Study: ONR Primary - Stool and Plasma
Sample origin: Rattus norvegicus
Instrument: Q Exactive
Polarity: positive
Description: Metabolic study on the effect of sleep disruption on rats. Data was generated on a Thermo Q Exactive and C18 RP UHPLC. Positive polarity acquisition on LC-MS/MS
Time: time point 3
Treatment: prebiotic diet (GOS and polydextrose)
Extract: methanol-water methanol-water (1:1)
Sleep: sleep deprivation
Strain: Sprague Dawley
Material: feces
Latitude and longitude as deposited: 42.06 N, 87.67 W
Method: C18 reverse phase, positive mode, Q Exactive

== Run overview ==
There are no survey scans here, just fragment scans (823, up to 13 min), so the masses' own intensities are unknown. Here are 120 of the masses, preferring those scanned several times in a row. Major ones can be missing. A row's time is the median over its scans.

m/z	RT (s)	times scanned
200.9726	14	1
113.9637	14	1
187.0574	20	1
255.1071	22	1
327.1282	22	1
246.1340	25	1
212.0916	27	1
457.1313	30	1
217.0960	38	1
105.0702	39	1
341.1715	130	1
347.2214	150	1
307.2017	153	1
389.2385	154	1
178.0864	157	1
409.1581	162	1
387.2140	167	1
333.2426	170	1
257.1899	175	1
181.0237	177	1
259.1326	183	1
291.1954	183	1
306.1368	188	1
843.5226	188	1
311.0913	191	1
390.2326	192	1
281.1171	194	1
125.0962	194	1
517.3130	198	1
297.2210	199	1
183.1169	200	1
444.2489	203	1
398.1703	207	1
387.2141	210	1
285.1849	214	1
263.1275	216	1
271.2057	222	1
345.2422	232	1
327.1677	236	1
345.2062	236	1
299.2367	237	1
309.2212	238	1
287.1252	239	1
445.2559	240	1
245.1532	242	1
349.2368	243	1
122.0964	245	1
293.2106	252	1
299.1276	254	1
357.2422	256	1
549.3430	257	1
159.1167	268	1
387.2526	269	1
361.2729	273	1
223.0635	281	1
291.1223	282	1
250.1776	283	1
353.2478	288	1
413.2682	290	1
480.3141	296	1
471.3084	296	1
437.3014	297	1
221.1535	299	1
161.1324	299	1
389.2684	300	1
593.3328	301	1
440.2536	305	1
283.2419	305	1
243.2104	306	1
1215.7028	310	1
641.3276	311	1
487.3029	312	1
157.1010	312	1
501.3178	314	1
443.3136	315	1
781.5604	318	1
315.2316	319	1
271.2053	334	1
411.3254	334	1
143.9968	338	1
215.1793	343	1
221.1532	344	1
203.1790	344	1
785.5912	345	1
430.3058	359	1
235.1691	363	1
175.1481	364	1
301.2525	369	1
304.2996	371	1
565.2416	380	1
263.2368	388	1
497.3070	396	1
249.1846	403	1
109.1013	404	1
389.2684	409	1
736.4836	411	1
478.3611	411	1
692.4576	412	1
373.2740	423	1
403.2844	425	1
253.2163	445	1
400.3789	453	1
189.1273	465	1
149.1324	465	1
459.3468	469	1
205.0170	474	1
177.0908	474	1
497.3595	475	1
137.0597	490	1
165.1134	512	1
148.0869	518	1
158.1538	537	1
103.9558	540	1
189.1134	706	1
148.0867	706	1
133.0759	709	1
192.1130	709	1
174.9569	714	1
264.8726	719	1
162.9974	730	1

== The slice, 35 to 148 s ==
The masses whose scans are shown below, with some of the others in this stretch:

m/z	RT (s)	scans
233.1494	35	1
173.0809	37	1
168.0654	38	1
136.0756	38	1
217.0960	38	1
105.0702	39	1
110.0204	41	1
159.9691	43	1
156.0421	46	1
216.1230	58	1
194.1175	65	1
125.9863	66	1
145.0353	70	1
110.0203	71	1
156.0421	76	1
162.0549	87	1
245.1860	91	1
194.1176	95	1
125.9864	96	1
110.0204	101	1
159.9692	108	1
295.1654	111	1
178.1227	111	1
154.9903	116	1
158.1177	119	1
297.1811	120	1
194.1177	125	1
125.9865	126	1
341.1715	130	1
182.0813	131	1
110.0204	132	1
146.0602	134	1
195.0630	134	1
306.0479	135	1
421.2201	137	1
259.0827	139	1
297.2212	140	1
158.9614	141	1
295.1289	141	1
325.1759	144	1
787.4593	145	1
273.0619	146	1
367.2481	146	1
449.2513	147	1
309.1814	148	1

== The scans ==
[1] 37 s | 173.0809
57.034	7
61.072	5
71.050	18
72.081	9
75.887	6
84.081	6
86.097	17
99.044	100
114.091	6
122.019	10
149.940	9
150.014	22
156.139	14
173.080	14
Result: By mass alone: 99.044 C5H7O2+, 71.050 C4H7O+.

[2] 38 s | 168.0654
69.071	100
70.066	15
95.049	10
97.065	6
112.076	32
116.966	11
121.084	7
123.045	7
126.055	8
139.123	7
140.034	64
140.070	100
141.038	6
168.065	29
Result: The ion is C8H10NO3+.
Peak formulas, by exact mass:
m/z 168.065 C8H10NO3+ precursor
m/z 140.070 C7H10NO2+ (loss of CO)
m/z 140.034 C6H6NO3+ (loss of C2H4)
m/z 126.055 C6H8NO2+ (loss of C2H2O)
m/z 123.045 C7H7O2+ (loss of CH3NO)
m/z 112.076 C6H10NO+ (loss of C2O2)
m/z 97.065 C6H9O+ (loss of C2HNO2)
m/z 95.049 C6H7O+ (loss of C2H3NO2)
m/z 70.066 C4H8N+ (loss of C4H2O3)
m/z 69.071 C5H9+ (loss of C3HNO3)

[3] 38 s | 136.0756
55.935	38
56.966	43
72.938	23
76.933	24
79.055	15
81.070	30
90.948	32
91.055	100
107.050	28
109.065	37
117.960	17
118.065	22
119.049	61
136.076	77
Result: The ion is C8H10NO+.
Peak formulas, by exact mass:
m/z 136.076 C8H10NO+ precursor
m/z 119.049 C8H7O+ (loss of NH3)
m/z 118.065 C8H8N+ (loss of H2O)
m/z 109.065 C7H9O+ (loss of HCN)
m/z 107.050 C7H7O+ (loss of CH3N)
m/z 91.055 C7H7+ (loss of CH3NO)
m/z 81.070 C6H9+ (loss of C2HNO)
m/z 79.055 C6H7+ (loss of C2H3NO)

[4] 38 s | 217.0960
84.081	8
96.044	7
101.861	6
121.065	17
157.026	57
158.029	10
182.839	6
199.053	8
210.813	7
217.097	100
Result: By mass alone: 121.065 C8H9O+, 96.044 C5H6NO+, 84.081 C5H10N+.

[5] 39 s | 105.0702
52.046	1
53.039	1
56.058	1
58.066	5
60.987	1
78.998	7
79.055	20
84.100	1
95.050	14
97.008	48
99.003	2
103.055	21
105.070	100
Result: The ion is C8H9+.

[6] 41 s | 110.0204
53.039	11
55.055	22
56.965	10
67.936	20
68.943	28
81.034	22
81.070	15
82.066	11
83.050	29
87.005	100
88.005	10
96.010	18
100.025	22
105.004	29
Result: Reads as inorganic or metal-containing ion. This scan alone may not settle the call.

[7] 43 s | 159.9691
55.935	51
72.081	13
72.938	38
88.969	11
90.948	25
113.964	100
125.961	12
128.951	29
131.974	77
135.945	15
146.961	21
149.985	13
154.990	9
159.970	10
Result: Reads as inorganic or metal-containing ion.

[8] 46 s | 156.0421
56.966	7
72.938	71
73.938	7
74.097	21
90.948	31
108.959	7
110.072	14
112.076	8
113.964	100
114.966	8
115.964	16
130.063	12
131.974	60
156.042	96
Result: Unassigned.

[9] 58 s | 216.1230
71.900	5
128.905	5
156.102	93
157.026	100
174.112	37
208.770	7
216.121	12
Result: Tentative composition C10H18NO4+.
Peak formulas, by exact mass:
m/z 216.121 C10H18NO4+ precursor
m/z 174.112 C8H16NO3+ (loss of C2H2O)
m/z 156.102 C8H14NO2+ (loss of C2H4O2)

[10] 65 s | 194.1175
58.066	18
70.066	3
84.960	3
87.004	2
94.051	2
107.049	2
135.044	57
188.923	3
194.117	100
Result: Tentatively (4-carboxyphenyl)methyl-trimethylazanium, C[N+](C)(C)Cc1ccc(C(=O)O)cc1 (C11H16NO2, [M]+).
Possible structures for C11H16NO2 [M]+ (probability):
(4-carboxyphenyl)methyl-trimethylazanium, C[N+](C)(C)Cc1ccc(C(=O)O)cc1: 57%
(3-carboxyphenyl)methyl-trimethylazanium, C[N+](C)(C)Cc1cccc(C(=O)O)c1: 6%
not listed: 37%
Peak formulas, by exact mass:
m/z 194.117 C11H16NO2+ precursor
m/z 135.044 C8H7O2+ (loss of C3H9N)
m/z 107.049 C7H7O+ (loss of C4H9NO)
m/z 70.066 C4H8N+ (loss of C7H8O2)
m/z 58.066 C3H8N+ (loss of C8H8O2)

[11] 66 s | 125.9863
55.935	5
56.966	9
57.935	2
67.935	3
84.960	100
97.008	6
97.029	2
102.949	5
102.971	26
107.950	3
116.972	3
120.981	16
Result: Probably not a sample metabolite as such: calcium adduct ion, CaC3H4NO2+.

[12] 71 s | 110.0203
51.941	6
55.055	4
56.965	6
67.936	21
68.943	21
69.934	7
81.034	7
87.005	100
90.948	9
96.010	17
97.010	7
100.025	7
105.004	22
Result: Reads as inorganic or metal-containing ion. This scan alone may not settle the call.

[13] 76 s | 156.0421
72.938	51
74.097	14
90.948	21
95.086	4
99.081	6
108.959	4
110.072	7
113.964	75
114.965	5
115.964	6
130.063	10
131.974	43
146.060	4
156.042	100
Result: No confident match or formula.

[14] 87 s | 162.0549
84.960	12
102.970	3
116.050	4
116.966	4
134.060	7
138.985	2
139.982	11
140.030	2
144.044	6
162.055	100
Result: Tentative composition C9H8NO2+.

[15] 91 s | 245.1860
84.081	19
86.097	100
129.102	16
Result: Tentatively Leucylleucine, CC(C)CC(N)C(=O)NC(CC(C)C)C(=O)O or a related isomer (C12H24N2O3, [M+H]+). Likely class: Carboxylic acids and derivatives.
Possible structures for C12H24N2O3 [M+H]+ (probability):
Leucylleucine, CC(C)CC(N)C(=O)NC(CC(C)C)C(=O)O: 12%
Isoleucylisoleucine, CCC(C)C(N)C(=O)NC(C(=O)O)C(C)CC: 6%
H-Leu-Ile-OH, CCC(C)C(NC(=O)C(N)CC(C)C)C(=O)O: 6%
H-Ile-Leu-OH, CCC(C)C(N)C(=O)NC(CC(C)C)C(=O)O: 3%
not listed: 73%
Peak formulas, by exact mass:
m/z 129.102 C6H13N2O+ (loss of C6H12O2)
m/z 86.097 C5H12N+ (loss of C7H13NO3)
m/z 84.081 C5H10N+ (loss of C7H15NO3)

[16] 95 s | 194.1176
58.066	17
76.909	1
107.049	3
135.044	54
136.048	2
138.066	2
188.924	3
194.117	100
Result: Tentatively (4-carboxyphenyl)methyl-trimethylazanium, C[N+](C)(C)Cc1ccc(C(=O)O)cc1 (C11H16NO2, [M]+).
Possible structures for C11H16NO2 [M]+ (probability):
(4-carboxyphenyl)methyl-trimethylazanium, C[N+](C)(C)Cc1ccc(C(=O)O)cc1: 58%
(3-carboxyphenyl)methyl-trimethylazanium, C[N+](C)(C)Cc1cccc(C(=O)O)c1: 6%
not listed: 36%
Peak formulas, by exact mass:
m/z 194.117 C11H16NO2+ precursor
m/z 135.044 C8H7O2+ (loss of C3H9N)
m/z 107.049 C7H7O+ (loss of C4H9NO)
m/z 58.066 C3H8N+ (loss of C8H8O2)

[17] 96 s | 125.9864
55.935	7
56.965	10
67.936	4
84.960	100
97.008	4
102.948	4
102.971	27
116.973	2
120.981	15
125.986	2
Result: Probably not a sample metabolite as such: calcium adduct ion, CaC3H4NO2+.

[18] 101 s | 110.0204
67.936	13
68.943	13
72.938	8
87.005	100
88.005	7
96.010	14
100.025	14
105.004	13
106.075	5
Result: Reads as inorganic or metal-containing ion.

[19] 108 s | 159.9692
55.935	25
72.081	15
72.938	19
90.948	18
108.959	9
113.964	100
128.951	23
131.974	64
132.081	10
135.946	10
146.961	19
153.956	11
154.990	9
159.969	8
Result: Reads as inorganic or metal-containing ion.

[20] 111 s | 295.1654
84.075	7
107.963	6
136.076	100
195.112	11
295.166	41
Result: Ion C15H23N2O4+, likely [M+H]+ of C15H22N2O4; structure open. Likely class: Carboxylic acids and derivatives.
Peak formulas, by exact mass:
m/z 295.166 C15H23N2O4+ precursor
m/z 195.112 C10H15N2O2+ (loss of C5H8O2)
m/z 136.076 C8H10NO+ (loss of C7H13NO3)

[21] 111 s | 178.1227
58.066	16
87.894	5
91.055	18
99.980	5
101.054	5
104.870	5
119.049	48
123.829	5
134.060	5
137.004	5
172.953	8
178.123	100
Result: The ion is C11H16NO+.
Possible structures for C11H16NO [M]+ (probability):
(3-formylphenyl)methyl-trimethylazanium, C[N+](C)(C)Cc1cccc(C=O)c1: 34%
(2-formylphenyl)methyl-trimethylazanium, C[N+](C)(C)Cc1ccccc1C=O: 27%
trimethyl(phenacyl)azanium, C[N+](C)(C)CC(=O)c1ccccc1: 16%
(4-formylphenyl)methyl-trimethylazanium, C[N+](C)(C)Cc1ccc(C=O)cc1: 4%
not listed: 19%
Peak formulas, by exact mass:
m/z 178.123 C11H16NO+ precursor
m/z 134.060 C8H8NO+ (loss of C3H8)
m/z 119.049 C8H7O+ (loss of C3H9N)
m/z 91.055 C7H7+ (loss of C4H9NO)
m/z 58.066 C3H8N+ (loss of C8H8O)

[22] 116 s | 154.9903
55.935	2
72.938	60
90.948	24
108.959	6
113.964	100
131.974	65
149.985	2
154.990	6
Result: Reads as inorganic or metal-containing ion.

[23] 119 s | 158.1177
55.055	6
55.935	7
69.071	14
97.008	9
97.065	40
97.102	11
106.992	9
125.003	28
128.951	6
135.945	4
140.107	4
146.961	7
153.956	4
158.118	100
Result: The ion is C8H16NO2+. This scan alone may not settle the call.
Peak formulas, by exact mass:
m/z 158.118 C8H16NO2+ precursor
m/z 140.107 C8H14NO+ (loss of H2O)
m/z 97.102 C7H13+ (loss of CH3NO2)
m/z 97.065 C6H9O+ (loss of C2H7NO)
m/z 69.071 C5H9+ (loss of C3H7NO2)
m/z 55.055 C4H7+ (loss of C4H9NO2)

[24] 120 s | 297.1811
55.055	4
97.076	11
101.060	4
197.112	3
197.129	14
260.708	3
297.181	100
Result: Tentative composition C15H25N2O4+.
Peak formulas, by exact mass:
m/z 297.181 C15H25N2O4+ precursor
m/z 197.129 C10H17N2O2+ (loss of C5H8O2)
m/z 101.060 C5H9O2+ (loss of C10H16N2O2)
m/z 97.076 C5H9N2+
m/z 55.055 C4H7+

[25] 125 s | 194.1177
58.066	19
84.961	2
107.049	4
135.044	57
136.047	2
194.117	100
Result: Tentatively (4-carboxyphenyl)methyl-trimethylazanium, C[N+](C)(C)Cc1ccc(C(=O)O)cc1 (C11H16NO2, [M]+).
Possible structures for C11H16NO2 [M]+ (probability):
(4-carboxyphenyl)methyl-trimethylazanium, C[N+](C)(C)Cc1ccc(C(=O)O)cc1: 58%
(3-carboxyphenyl)methyl-trimethylazanium, C[N+](C)(C)Cc1cccc(C(=O)O)c1: 6%
not listed: 36%
Peak formulas, by exact mass:
m/z 194.117 C11H16NO2+ precursor
m/z 135.044 C8H7O2+ (loss of C3H9N)
m/z 107.049 C7H7O+ (loss of C4H9NO)
m/z 58.066 C3H8N+ (loss of C8H8O2)

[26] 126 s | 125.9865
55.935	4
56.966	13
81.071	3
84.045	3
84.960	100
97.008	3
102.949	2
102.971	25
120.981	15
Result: Probably not a sample metabolite as such: calcium adduct ion, CaC3H4NO2+.

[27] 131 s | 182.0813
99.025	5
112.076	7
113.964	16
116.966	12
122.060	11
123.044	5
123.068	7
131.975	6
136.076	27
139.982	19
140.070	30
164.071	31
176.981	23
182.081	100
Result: Ion C9H12NO3+, likely [M+H]+ of C9H11NO3; structure open.
Peak formulas, by exact mass:
m/z 182.081 C9H12NO3+ precursor
m/z 164.071 C9H10NO2+ (loss of H2O)
m/z 140.070 C7H10NO2+ (loss of C2H2O)
m/z 136.076 C8H10NO+ (loss of CH2O2)
m/z 123.068 C7H9NO+•
m/z 123.044 C7H7O2+ (loss of C2H5NO)
m/z 122.060 C7H8NO+ (loss of C2H4O2)
m/z 112.076 C6H10NO+ (loss of C3H2O2)

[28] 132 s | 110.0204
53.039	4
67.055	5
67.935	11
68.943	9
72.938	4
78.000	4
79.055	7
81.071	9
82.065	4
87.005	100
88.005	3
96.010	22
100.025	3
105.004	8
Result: Reads as inorganic or metal-containing ion.

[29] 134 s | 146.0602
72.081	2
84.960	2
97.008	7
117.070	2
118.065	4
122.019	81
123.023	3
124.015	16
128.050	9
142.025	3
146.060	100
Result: The ion is C9H8NO+.

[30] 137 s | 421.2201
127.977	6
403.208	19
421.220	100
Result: Tentative composition C21H34NaO7+. This scan alone may not settle the call.

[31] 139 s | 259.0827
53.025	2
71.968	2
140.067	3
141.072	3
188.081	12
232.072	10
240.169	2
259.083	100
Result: Ion C12H11N4O3+, likely [M+H]+ of C12H10N4O3; structure open. Likely class: Pteridines and derivatives. This scan alone may not settle the call.
Possible structures for C12H10N4O3 [M+H]+ (probability):
8-methoxy-7-methyl-1H-benzo[g]pteridine-2,4-dione, COc1cc2nc3[nH]c(=O)[nH]c(=O)c3nc2cc1C: 9%
11-hydroxylumichrome, Cc1cc2nc3[nH]c(=O)[nH]c(=O)c3nc2cc1CO: 6%
not listed: 85%
Peak formulas, by exact mass:
m/z 259.083 C12H11N4O3+ precursor
m/z 232.072 C11H10N3O3+ (loss of HCN)
m/z 188.081 C10H10N3O+ (loss of C2HNO2)

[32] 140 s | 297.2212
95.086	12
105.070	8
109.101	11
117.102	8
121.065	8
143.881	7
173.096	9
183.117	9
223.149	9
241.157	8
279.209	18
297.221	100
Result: The ion is C21H29O+.
Possible structures (probability):
C=CC1CCC2C3CCc4cc(OC)ccc4C3CCC12C as [M+H]+: 16%
C=C(C)CCC1C(=C)CCC2c3ccc(OC)cc3CCC12 as [M+H]+: 5%
Alfaxalone, CC(=O)C1CCC2C3CCC4CC(O)CCC4(C)C3C(=O)CC12C as [M+H-2H2O]+: 3%
not listed: 76%
Peak formulas, by exact mass:
m/z 297.221 C21H29O+ precursor
m/z 223.149 C17H19+ (loss of C4H10O)
m/z 183.117 C14H15+ (loss of C7H14O)
m/z 173.096 C12H13O+ (loss of C9H16)
m/z 121.065 C8H9O+ (loss of C13H20)
m/z 109.101 C8H13+ (loss of C13H16O)
m/z 105.070 C8H9+ (loss of C13H20O)
m/z 95.086 C7H11+

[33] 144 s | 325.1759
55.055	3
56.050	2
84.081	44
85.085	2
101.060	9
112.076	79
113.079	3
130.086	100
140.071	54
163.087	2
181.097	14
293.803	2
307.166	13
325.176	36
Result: Tentative composition C16H25N2O5+.
Peak formulas, by exact mass:
m/z 325.176 C16H25N2O5+ precursor
m/z 307.166 C16H23N2O4+ (loss of H2O)
m/z 181.097 C9H13N2O2+ (loss of C7H12O3)
m/z 140.071 C7H10NO2+ (loss of C9H15NO3)
m/z 130.086 C6H12NO2+ (loss of C10H13NO3)
m/z 112.076 C6H10NO+
m/z 101.060 C5H9O2+
m/z 84.081 C5H10N+

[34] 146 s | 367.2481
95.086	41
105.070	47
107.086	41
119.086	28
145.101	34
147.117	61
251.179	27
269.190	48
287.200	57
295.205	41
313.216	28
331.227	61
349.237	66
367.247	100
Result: Ion C21H35O5+, likely [M+H]+ of C21H34O5; structure open.
Possible structures for C21H34O5 [M+H]+ (probability):
Cortolone, CC12CCC(O)CC1CCC1C2C(=O)CC2(C)C1CCC2(O)C(O)CO: 17%
CC(O)C1(O)CCC2C3CCC4CC(O)CC(O)C4(C)C3C(=O)CC21C (in silico): 4%
not listed: 79%
Peak formulas, by exact mass:
m/z 367.247 C21H35O5+ precursor
m/z 349.237 C21H33O4+ (loss of H2O)
m/z 331.227 C21H31O3+ (loss of 2 H2O)
m/z 313.216 C21H29O2+ (loss of 3 H2O)
m/z 295.205 C21H27O+
m/z 287.200 C19H27O2+
m/z 269.190 C19H25O+
m/z 251.179 C19H23+
m/z 147.117 C11H15+
m/z 145.101 C11H13+
m/z 119.086 C9H11+
m/z 107.086 C8H11+
m/z 105.070 C8H9+
m/z 95.086 C7H11+

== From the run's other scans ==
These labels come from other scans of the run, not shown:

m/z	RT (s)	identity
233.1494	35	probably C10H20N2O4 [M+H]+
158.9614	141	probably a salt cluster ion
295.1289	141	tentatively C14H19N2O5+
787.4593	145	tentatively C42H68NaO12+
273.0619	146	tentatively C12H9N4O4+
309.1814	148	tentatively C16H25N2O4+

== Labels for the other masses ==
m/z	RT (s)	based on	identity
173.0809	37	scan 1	no label
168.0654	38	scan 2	C8H10NO3+
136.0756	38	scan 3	C8H10NO+
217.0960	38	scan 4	no label
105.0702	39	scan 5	probably C8H9+
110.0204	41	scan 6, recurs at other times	probably an inorganic or metal-containing ion (perhaps background, or a peak's tail)
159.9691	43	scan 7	probably an inorganic or metal-containing ion
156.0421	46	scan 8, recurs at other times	no label (perhaps background, or a peak's tail)
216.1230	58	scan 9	tentatively C10H18NO4+
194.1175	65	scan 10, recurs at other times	tentatively (4-carboxyphenyl)methyl-trimethylazanium, C11H16NO2 [M]+, usually a lab contaminant (perhaps background, or a peak's tail)
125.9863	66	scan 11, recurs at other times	probably a calcium adduct ion (perhaps background, or a peak's tail)
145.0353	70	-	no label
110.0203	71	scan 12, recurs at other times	probably an inorganic or metal-containing ion (perhaps background, or a peak's tail)
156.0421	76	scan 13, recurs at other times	no label (perhaps background, or a peak's tail)
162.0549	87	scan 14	tentatively C9H8NO2+
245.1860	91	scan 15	tentatively Leucylleucine or an isomer, C12H24N2O3 [M+H]+
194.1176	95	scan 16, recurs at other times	tentatively (4-carboxyphenyl)methyl-trimethylazanium, C11H16NO2 [M]+, usually a lab contaminant (perhaps background, or a peak's tail)
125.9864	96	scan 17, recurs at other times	probably a calcium adduct ion (perhaps background, or a peak's tail)
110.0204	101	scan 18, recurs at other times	probably an inorganic or metal-containing ion (perhaps background, or a peak's tail)
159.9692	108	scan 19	probably an inorganic or metal-containing ion
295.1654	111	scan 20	probably C15H22N2O4 [M+H]+
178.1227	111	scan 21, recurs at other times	C11H16NO+ (perhaps background, or a peak's tail)
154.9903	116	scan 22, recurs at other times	probably an inorganic or metal-containing ion (perhaps background, or a peak's tail)
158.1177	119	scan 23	probably C8H16NO2+
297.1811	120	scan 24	tentatively C15H25N2O4+
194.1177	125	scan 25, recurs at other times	tentatively (4-carboxyphenyl)methyl-trimethylazanium, C11H16NO2 [M]+, usually a lab contaminant (perhaps background, or a peak's tail)
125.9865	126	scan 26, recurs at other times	probably a calcium adduct ion (perhaps background, or a peak's tail)
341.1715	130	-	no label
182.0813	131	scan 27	probably C9H11NO3 [M+H]+
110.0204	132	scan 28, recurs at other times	probably an inorganic or metal-containing ion (perhaps background, or a peak's tail)
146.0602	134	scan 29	probably C9H8NO+
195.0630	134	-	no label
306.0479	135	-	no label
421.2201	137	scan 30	tentatively C21H34NaO7+
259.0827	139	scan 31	probably C12H10N4O3 [M+H]+
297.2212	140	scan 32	C21H29O+
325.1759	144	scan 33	tentatively C16H25N2O5+
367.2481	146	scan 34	probably C21H34O5 [M+H]+
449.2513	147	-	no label